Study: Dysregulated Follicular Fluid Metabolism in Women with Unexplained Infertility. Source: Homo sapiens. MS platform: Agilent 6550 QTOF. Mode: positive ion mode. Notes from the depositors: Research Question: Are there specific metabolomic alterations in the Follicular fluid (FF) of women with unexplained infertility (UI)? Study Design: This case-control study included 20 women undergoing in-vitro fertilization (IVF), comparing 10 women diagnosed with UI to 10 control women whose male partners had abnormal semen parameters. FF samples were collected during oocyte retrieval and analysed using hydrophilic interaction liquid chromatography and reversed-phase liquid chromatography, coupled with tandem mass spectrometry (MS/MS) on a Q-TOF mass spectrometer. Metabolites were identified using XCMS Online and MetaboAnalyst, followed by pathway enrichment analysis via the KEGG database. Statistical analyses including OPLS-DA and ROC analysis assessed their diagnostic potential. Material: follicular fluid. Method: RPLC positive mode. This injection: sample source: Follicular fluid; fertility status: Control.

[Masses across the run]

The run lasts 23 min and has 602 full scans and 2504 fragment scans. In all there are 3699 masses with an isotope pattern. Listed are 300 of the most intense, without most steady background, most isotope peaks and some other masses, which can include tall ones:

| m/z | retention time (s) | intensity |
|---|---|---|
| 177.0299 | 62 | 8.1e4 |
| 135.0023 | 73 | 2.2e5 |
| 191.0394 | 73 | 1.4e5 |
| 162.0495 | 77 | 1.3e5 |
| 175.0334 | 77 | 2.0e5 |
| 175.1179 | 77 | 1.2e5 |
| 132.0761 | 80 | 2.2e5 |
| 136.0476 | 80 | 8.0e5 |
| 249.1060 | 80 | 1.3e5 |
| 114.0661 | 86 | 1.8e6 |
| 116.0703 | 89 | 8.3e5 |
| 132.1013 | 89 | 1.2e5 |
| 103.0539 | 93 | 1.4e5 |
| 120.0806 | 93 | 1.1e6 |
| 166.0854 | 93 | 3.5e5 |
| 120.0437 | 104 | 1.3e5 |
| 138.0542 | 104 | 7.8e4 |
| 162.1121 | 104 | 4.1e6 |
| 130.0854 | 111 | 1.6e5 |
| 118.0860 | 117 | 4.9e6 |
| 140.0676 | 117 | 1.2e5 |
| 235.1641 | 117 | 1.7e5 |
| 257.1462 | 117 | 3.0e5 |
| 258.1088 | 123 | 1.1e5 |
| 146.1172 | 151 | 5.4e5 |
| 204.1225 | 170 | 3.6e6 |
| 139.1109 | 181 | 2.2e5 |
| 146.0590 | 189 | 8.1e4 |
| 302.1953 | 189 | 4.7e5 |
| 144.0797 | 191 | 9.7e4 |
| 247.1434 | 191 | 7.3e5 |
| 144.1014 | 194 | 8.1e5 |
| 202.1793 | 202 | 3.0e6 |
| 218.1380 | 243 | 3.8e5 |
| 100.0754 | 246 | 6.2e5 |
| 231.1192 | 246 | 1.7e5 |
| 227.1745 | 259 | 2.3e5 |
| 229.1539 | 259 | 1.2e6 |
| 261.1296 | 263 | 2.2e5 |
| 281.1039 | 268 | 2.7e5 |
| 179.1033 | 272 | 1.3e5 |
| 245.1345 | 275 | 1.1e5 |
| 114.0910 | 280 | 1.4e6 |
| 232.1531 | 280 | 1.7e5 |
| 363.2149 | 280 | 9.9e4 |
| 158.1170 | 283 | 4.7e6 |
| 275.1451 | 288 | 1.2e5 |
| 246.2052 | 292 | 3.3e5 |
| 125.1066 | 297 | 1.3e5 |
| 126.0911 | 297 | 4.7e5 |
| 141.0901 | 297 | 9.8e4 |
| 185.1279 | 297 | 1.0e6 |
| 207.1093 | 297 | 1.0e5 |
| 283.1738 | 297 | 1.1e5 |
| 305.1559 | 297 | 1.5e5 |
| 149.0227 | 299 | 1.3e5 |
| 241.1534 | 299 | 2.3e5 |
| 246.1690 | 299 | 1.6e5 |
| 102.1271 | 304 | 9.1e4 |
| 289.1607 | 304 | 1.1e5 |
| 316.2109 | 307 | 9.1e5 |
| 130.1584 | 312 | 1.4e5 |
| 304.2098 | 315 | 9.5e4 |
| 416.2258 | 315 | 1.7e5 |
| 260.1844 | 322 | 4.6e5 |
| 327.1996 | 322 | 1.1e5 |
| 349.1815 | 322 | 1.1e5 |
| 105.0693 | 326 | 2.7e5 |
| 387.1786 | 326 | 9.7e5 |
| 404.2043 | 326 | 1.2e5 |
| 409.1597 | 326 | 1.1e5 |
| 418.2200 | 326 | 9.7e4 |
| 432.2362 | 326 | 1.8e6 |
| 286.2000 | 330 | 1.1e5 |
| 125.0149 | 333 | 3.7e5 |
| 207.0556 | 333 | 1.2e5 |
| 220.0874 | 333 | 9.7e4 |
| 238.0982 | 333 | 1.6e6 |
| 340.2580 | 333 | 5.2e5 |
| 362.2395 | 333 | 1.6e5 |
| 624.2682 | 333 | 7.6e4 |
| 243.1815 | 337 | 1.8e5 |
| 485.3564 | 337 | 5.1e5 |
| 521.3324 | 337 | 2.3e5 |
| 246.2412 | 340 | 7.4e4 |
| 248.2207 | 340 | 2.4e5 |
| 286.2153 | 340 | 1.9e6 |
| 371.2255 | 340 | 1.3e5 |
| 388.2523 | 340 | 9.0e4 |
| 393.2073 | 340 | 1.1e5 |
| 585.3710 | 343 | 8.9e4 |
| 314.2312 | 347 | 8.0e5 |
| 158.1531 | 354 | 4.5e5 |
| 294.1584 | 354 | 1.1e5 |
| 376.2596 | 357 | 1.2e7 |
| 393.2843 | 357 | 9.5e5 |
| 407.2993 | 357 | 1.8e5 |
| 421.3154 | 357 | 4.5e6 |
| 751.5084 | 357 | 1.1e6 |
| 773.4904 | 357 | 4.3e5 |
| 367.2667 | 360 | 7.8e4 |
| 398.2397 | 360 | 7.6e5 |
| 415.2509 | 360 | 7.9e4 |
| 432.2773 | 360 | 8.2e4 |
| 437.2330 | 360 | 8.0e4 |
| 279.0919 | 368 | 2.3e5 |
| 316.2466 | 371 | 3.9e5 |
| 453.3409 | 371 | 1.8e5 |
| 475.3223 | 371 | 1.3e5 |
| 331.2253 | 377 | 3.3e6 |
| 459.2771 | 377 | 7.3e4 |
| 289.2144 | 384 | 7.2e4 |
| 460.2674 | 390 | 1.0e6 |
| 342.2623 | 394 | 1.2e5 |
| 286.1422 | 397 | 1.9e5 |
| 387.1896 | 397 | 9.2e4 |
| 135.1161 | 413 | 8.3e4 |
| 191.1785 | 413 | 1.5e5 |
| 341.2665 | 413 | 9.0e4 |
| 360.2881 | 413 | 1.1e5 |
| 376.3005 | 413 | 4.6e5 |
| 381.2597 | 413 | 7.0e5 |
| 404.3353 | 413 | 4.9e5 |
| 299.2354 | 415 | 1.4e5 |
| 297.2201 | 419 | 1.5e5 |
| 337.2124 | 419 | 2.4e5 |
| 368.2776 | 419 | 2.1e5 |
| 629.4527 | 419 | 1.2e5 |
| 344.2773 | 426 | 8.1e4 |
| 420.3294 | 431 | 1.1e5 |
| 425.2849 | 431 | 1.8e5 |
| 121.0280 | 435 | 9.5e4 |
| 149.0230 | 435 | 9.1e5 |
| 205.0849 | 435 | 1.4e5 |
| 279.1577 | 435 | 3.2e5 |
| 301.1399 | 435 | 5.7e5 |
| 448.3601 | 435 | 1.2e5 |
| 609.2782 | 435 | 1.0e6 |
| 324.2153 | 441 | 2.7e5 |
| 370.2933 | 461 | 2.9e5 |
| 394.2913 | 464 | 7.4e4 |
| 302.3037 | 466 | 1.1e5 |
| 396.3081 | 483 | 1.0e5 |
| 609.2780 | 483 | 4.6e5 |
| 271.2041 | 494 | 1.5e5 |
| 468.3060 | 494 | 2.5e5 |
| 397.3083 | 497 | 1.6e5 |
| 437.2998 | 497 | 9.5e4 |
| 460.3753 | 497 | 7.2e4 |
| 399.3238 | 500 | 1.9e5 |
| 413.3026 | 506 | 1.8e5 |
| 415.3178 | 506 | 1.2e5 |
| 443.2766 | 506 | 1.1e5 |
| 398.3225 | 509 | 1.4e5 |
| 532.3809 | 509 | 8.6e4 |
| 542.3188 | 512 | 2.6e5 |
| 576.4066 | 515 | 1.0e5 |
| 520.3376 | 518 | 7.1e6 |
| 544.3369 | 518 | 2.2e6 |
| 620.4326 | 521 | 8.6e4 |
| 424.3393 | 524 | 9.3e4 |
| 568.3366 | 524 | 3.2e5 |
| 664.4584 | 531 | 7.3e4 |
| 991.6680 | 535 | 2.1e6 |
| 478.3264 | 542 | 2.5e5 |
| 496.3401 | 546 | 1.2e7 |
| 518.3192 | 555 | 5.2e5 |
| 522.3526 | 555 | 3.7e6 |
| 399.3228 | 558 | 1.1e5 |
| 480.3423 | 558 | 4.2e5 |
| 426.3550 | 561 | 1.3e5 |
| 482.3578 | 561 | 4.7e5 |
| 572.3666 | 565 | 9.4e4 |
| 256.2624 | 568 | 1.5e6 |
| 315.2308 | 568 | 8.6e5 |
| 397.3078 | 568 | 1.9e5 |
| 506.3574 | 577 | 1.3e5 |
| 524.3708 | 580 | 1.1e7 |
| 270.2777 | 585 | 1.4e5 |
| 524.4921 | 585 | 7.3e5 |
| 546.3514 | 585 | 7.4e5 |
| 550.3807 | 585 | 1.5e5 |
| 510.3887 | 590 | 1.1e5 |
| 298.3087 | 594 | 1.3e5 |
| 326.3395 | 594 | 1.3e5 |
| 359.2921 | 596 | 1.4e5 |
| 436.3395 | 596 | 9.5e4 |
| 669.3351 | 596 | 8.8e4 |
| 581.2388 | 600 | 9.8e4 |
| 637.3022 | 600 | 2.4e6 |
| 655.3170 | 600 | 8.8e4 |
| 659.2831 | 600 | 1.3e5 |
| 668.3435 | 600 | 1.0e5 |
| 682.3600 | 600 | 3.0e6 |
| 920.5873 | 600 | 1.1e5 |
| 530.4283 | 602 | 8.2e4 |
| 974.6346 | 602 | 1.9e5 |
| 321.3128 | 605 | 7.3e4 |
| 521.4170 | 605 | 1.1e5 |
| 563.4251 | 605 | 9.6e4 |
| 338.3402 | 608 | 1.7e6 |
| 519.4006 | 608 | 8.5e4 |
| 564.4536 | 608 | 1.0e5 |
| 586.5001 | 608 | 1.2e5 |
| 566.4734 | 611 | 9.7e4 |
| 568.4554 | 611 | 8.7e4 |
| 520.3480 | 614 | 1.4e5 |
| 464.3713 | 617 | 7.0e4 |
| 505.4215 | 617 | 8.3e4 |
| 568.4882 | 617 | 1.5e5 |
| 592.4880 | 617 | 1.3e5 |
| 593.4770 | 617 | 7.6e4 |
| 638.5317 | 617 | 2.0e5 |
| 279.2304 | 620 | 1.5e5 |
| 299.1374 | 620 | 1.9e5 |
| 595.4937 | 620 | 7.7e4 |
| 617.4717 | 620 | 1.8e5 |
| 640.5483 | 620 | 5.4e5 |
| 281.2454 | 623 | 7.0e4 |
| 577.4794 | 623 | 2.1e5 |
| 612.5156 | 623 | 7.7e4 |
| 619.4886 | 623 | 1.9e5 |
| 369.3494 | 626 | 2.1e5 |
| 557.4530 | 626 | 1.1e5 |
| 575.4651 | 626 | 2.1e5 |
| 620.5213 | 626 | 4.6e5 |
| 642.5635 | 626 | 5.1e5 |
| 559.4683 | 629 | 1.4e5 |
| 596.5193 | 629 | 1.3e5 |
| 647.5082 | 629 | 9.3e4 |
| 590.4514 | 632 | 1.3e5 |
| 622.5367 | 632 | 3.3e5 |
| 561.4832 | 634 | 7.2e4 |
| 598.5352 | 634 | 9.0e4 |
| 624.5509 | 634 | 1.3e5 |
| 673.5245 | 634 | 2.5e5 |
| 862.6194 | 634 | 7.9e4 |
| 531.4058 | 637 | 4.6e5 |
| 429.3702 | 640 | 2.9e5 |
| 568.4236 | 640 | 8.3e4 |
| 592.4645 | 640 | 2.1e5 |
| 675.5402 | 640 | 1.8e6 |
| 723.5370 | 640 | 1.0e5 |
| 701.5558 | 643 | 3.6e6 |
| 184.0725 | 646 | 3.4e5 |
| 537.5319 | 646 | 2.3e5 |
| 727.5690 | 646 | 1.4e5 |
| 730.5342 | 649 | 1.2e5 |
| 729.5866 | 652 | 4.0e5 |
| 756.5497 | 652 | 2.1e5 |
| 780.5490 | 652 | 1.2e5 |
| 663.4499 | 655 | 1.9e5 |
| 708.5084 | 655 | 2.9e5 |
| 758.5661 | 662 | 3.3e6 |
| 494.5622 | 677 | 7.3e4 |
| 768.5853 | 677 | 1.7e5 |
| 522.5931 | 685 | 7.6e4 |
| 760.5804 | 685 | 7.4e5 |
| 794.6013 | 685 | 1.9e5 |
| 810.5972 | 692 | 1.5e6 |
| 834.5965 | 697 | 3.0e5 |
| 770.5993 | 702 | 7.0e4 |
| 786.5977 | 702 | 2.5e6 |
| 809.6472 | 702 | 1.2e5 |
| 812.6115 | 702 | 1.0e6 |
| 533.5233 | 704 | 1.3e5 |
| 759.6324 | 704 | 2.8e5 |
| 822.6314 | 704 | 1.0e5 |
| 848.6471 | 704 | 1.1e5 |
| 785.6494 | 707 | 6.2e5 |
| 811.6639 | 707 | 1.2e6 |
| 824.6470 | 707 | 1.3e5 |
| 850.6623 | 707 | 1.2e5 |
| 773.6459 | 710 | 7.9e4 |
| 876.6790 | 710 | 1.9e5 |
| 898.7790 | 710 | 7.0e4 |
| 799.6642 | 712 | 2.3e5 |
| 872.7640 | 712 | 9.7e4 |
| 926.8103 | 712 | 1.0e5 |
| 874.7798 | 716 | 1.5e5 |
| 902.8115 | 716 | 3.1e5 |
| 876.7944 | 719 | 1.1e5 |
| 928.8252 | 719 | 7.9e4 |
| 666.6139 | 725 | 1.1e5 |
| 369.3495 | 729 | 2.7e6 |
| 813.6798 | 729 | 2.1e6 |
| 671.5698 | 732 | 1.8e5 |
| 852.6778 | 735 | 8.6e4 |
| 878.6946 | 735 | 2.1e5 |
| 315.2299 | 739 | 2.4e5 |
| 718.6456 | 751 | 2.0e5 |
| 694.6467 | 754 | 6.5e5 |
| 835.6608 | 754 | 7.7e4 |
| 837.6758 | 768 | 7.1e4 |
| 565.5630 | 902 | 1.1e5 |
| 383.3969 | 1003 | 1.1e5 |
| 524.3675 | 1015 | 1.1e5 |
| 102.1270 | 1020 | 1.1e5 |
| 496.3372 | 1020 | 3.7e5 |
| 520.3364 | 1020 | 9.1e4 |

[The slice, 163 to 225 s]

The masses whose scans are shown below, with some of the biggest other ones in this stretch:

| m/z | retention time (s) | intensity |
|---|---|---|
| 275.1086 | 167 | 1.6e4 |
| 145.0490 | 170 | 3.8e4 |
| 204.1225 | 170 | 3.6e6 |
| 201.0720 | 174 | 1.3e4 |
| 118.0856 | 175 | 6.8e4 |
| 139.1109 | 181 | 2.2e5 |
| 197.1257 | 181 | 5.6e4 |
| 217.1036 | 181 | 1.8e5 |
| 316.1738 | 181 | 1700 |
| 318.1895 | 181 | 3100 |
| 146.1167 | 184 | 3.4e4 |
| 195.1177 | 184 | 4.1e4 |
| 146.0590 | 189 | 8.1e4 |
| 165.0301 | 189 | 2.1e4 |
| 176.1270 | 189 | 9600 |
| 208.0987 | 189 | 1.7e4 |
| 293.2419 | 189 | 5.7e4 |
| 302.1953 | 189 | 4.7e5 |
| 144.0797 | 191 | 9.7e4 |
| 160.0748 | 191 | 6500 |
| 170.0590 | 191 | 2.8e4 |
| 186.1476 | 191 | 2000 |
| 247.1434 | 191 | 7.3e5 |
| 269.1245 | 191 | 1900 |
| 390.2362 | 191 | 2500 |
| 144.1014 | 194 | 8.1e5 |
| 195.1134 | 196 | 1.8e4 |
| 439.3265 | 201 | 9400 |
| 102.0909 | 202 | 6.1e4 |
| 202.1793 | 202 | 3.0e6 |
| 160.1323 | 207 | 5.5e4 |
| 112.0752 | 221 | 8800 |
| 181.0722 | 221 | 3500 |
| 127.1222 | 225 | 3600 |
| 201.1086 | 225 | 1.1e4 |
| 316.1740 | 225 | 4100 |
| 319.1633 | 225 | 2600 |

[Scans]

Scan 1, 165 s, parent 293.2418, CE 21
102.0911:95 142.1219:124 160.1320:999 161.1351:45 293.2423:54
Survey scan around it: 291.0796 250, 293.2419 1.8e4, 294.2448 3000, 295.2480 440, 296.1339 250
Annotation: [M+H]+ of C14H32N2O4; best candidate, uncertain: Edetol, CC(O)CN(CCN(CC(C)O)CC(C)O)CC(C)O. Confidence 0.53.
Structure candidates for C14H32N2O4 [M+H]+, most likely first: Edetol, CC(O)CN(CCN(CC(C)O)CC(C)O)CC(C)O: 0.53 | something else: 0.47
Peak assignments: m/z 102.0911 C5H12NO+ | m/z 142.1219 C8H16NO+ | m/z 160.1320 C8H18NO2+ | m/z 293.2423 precursor

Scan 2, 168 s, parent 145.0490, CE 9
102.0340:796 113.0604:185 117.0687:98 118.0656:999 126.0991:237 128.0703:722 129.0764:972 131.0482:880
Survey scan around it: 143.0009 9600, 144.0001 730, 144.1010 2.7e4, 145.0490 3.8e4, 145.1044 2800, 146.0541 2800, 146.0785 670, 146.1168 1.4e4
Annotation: Tentative composition C6H9O4+.

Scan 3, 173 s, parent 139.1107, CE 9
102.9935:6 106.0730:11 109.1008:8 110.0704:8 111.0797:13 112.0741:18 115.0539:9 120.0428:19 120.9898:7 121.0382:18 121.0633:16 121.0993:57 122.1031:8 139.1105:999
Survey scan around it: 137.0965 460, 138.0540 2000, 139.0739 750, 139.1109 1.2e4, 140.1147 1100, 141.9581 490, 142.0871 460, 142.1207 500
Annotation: Ion formula C9H15O+; adduct and structure open.

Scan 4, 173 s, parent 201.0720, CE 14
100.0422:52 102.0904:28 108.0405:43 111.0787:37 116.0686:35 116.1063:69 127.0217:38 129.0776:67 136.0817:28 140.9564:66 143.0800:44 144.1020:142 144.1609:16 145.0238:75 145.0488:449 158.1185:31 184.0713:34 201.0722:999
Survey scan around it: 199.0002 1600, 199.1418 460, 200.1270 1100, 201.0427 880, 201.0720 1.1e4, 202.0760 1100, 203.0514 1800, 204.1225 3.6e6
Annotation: Fragments with one fitting formula: 143.0800 C6H11N2O2+.

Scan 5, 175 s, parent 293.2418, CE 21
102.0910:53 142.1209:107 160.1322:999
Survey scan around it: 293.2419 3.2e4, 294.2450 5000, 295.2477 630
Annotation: [M+H]+ of C14H32N2O4; best candidate, uncertain: Edetol, CC(O)CN(CCN(CC(C)O)CC(C)O)CC(C)O. Confidence 0.53.
Structure candidates for C14H32N2O4 [M+H]+, most likely first: Edetol, CC(O)CN(CCN(CC(C)O)CC(C)O)CC(C)O: 0.53 | something else: 0.47
Peak assignments: m/z 102.0910 C5H12NO+ | m/z 142.1209 C8H16NO+ | m/z 160.1322 C8H18NO2+

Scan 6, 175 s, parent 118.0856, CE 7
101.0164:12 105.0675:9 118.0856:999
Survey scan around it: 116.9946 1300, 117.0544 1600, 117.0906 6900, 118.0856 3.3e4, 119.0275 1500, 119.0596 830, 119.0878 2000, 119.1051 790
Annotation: Ion formula C5H12NO2+; adduct and structure open. A better scan would help confirm this.

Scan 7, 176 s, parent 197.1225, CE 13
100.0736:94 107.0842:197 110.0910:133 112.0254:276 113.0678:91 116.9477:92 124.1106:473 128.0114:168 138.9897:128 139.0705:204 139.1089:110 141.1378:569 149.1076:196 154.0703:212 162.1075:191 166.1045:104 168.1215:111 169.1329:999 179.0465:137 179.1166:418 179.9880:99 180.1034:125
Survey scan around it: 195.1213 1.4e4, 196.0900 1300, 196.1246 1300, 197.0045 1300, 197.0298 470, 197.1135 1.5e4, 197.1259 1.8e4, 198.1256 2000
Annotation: Fragments with one fitting formula: 124.1106 C8H14N+.

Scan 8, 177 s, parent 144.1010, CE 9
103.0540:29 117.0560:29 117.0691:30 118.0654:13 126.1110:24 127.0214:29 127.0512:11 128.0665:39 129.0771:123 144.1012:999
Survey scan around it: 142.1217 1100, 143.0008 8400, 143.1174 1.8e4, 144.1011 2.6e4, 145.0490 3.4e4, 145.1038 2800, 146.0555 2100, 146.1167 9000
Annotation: Ion formula C7H14NO2+; adduct and structure open.

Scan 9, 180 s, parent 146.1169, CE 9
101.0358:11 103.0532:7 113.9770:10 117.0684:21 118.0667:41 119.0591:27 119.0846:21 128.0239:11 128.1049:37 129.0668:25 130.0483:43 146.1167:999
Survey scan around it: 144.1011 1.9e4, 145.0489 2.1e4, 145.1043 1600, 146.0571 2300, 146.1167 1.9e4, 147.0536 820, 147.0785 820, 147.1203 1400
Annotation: Tentative composition C7H16NO2+.

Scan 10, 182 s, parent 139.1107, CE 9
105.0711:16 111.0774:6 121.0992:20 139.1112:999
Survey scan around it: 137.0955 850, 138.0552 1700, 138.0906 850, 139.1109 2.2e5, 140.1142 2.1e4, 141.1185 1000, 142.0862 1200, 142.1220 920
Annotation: Ion formula C9H15O+; adduct and structure open. A better scan would help confirm this.

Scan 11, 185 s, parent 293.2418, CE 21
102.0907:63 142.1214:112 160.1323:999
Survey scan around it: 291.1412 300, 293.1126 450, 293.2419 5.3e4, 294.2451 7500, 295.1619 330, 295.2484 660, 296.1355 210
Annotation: [M+H]+ of C14H32N2O4; best candidate, uncertain: Edetol, CC(O)CN(CCN(CC(C)O)CC(C)O)CC(C)O. Confidence 0.53. Likely class: Organonitrogen compounds.
Structure candidates for C14H32N2O4 [M+H]+, most likely first: Edetol, CC(O)CN(CCN(CC(C)O)CC(C)O)CC(C)O: 0.53 | something else: 0.47
Peak assignments: m/z 102.0907 C5H12NO+ | m/z 142.1214 C8H16NO+ | m/z 160.1323 C8H18NO2+

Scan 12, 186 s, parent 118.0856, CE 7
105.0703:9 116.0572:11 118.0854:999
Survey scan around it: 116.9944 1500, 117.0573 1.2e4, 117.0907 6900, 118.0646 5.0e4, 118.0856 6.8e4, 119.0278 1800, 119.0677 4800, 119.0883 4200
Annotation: Tentative composition C5H12NO2+.

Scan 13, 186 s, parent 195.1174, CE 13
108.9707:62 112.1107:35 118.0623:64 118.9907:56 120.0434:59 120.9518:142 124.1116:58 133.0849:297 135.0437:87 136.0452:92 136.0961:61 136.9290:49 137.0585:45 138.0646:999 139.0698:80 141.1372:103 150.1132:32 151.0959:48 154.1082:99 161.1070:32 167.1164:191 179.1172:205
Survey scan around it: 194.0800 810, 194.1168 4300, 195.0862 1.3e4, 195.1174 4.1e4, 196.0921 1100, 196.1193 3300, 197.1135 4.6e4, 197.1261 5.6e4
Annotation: No confident match or formula.

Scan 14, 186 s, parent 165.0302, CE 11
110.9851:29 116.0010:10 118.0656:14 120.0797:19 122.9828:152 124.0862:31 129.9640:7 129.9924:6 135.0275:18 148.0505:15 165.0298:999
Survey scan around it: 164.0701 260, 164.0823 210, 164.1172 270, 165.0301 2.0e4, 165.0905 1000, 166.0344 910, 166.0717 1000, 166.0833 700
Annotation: Precursor loses C3H6 to 122.9828. Formula candidates: C5H10O4P+, score 0.42.

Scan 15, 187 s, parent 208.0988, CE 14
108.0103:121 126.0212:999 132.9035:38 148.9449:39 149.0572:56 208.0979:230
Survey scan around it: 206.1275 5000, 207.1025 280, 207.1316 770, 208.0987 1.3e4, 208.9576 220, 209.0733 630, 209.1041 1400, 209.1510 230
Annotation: [M+H]+ of C8H17NO3S; best candidate, uncertain: CHES, O=S(=O)(O)CCNC1CCCCC1. Confidence 0.61. Likely class: Organic sulfonic acids and derivatives.
Structure candidates for C8H17NO3S [M+H]+, most likely first: CHES, O=S(=O)(O)CCNC1CCCCC1: 0.61 | something else: 0.39
Peak assignments: m/z 108.0103 C2H6NO2S+ | m/z 126.0212 C2H8NO3S+ | m/z 208.0979 precursor

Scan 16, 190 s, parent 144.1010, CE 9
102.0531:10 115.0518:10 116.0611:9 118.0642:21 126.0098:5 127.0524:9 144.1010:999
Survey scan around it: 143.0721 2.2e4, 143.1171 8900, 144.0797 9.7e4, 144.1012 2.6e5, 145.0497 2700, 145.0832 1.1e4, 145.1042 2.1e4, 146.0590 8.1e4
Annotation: Ion formula C7H14NO2+; adduct and structure open. A better scan would help confirm this.

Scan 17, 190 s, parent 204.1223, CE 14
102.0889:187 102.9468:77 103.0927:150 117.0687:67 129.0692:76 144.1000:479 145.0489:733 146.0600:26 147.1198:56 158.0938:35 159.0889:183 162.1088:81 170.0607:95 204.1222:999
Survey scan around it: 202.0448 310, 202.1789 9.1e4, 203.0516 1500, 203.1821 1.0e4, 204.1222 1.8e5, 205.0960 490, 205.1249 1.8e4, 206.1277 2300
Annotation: Ion formula C9H18NO4+; adduct and structure open. A better scan would help confirm this.

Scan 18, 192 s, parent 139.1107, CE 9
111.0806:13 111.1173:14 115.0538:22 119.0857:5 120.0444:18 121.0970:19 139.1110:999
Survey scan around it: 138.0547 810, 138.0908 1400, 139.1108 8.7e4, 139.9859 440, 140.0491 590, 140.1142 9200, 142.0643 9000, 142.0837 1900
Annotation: Ion formula C9H15O+; adduct and structure open. A better scan would help confirm this.

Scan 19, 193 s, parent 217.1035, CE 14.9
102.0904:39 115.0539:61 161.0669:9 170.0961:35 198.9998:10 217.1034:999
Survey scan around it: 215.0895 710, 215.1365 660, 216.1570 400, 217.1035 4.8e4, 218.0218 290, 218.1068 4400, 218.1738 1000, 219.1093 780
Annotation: Fragments with one fitting formula: 115.0539 C9H7+.

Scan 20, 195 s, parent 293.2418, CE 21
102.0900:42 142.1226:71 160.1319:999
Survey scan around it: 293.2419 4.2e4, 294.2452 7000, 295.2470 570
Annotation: [M+H]+ of C14H32N2O4; best candidate, uncertain: Edetol, CC(O)CN(CCN(CC(C)O)CC(C)O)CC(C)O. Confidence 0.53.
Structure candidates for C14H32N2O4 [M+H]+, most likely first: Edetol, CC(O)CN(CCN(CC(C)O)CC(C)O)CC(C)O: 0.53 | something else: 0.47
Peak assignments: m/z 102.0900 C5H12NO+ | m/z 142.1226 C8H16NO+ | m/z 160.1319 C8H18NO2+

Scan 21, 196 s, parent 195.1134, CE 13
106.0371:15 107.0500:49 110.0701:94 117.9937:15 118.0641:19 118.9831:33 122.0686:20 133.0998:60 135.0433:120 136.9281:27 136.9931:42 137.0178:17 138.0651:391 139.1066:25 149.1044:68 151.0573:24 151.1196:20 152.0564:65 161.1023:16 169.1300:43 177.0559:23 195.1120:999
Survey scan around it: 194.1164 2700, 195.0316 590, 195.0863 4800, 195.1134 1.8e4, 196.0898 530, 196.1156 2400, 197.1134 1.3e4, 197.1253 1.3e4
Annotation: Fragments with one fitting formula: 133.0998 C10H13+.

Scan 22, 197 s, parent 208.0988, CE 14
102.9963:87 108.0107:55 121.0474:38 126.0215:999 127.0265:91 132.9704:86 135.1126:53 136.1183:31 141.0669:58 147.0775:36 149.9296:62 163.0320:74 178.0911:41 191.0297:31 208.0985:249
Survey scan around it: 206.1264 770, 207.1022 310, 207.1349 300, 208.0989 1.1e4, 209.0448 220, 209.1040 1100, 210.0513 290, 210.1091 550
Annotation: [M+H]+ of C8H17NO3S; best candidate, uncertain: CHES, O=S(=O)(O)CCNC1CCCCC1. Confidence 0.56. Likely class: Organic sulfonic acids and derivatives.
Structure candidates for C8H17NO3S [M+H]+, most likely first: CHES, O=S(=O)(O)CCNC1CCCCC1: 0.56 | something else: 0.44
Peak assignments: m/z 108.0107 C2H6NO2S+ | m/z 126.0215 C2H8NO3S+ | m/z 208.0985 precursor

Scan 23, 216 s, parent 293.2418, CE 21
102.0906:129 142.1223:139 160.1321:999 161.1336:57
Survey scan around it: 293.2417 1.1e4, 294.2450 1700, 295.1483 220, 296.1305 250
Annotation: [M+H]+ of C14H32N2O4; best candidate, uncertain: Edetol, CC(O)CN(CCN(CC(C)O)CC(C)O)CC(C)O. Confidence 0.53.
Structure candidates for C14H32N2O4 [M+H]+, most likely first: Edetol, CC(O)CN(CCN(CC(C)O)CC(C)O)CC(C)O: 0.53 | something else: 0.47
Peak assignments: m/z 102.0906 C5H12NO+ | m/z 142.1223 C8H16NO+ | m/z 160.1321 C8H18NO2+

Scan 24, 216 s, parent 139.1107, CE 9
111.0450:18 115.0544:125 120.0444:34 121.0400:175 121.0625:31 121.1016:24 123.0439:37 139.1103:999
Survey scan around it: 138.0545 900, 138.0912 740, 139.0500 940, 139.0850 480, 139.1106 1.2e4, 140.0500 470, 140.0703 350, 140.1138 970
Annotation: Tentative composition C9H15O+.

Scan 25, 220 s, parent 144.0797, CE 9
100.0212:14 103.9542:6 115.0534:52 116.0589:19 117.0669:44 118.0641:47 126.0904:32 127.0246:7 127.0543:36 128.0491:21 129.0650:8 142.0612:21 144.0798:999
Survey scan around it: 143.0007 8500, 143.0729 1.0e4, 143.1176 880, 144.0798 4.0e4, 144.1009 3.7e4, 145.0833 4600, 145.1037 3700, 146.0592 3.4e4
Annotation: Tentative composition C10H10N+. A better scan would help confirm this. Confidence 0.87.
Peak assignments: m/z 115.0534 C9H7+ | m/z 118.0641 C8H8N+ | m/z 127.0543 C10H7+ | m/z 128.0491 C9H6N+ | m/z 144.0798 precursor

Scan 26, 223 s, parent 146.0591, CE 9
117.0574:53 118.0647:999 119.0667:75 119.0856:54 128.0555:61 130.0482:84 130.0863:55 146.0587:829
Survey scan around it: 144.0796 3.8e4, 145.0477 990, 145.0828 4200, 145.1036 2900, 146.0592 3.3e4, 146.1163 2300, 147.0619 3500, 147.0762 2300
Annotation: Ion formula C9H8NO+; adduct and structure open. A better scan would help confirm this. Confidence 0.97.
Peak assignments: m/z 118.0647 C8H8N+ | m/z 146.0587 precursor

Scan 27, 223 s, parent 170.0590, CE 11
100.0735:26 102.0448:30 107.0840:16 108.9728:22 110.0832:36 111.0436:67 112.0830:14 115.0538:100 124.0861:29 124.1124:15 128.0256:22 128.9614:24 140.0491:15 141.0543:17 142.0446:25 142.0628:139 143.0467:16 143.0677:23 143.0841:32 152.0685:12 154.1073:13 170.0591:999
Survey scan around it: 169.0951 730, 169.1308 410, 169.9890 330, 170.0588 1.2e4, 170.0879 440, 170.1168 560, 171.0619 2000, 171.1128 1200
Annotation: Ion C11H8NO+, likely [M+H]+ of C11H7NO; structure open.

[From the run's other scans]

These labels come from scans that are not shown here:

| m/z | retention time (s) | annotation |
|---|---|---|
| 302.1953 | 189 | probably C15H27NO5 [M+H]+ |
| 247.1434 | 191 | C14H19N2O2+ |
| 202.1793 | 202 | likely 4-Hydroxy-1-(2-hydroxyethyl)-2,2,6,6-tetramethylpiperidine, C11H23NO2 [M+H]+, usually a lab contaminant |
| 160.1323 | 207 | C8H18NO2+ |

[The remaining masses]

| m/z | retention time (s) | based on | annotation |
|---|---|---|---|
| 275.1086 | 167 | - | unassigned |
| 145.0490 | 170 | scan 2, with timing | C6H9O4+, probably an in-source fragment of the molecule that gives 204.1225 (C9H18NO4+) |
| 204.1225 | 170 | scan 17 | probably C9H18NO4+ |
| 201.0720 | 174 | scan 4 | unassigned |
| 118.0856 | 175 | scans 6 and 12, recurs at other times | probably C5H12NO2+ (perhaps background, or a peak's tail) |
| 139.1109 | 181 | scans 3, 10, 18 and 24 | probably C9H15O+ |
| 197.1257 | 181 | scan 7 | unassigned |
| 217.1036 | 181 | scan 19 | unassigned |
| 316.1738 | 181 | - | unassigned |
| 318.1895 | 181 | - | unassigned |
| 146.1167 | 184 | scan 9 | tentatively C7H16NO2+ |
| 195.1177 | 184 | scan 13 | unassigned |
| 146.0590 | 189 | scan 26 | probably C9H8NO+ |
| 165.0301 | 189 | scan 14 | unassigned |
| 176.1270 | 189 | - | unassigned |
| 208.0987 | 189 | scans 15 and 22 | tentatively CHES, C8H17NO3S [M+H]+, usually a lab contaminant |
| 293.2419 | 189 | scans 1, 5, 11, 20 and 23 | tentatively Edetol, C14H32N2O4 [M+H]+, usually a lab contaminant |
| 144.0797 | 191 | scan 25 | tentatively C10H10N+ |
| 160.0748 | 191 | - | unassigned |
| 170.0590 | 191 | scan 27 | probably C11H7NO [M+H]+ |
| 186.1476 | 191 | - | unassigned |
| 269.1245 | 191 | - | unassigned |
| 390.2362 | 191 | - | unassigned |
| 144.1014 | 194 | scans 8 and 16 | probably C7H14NO2+ |
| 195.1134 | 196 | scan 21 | unassigned |
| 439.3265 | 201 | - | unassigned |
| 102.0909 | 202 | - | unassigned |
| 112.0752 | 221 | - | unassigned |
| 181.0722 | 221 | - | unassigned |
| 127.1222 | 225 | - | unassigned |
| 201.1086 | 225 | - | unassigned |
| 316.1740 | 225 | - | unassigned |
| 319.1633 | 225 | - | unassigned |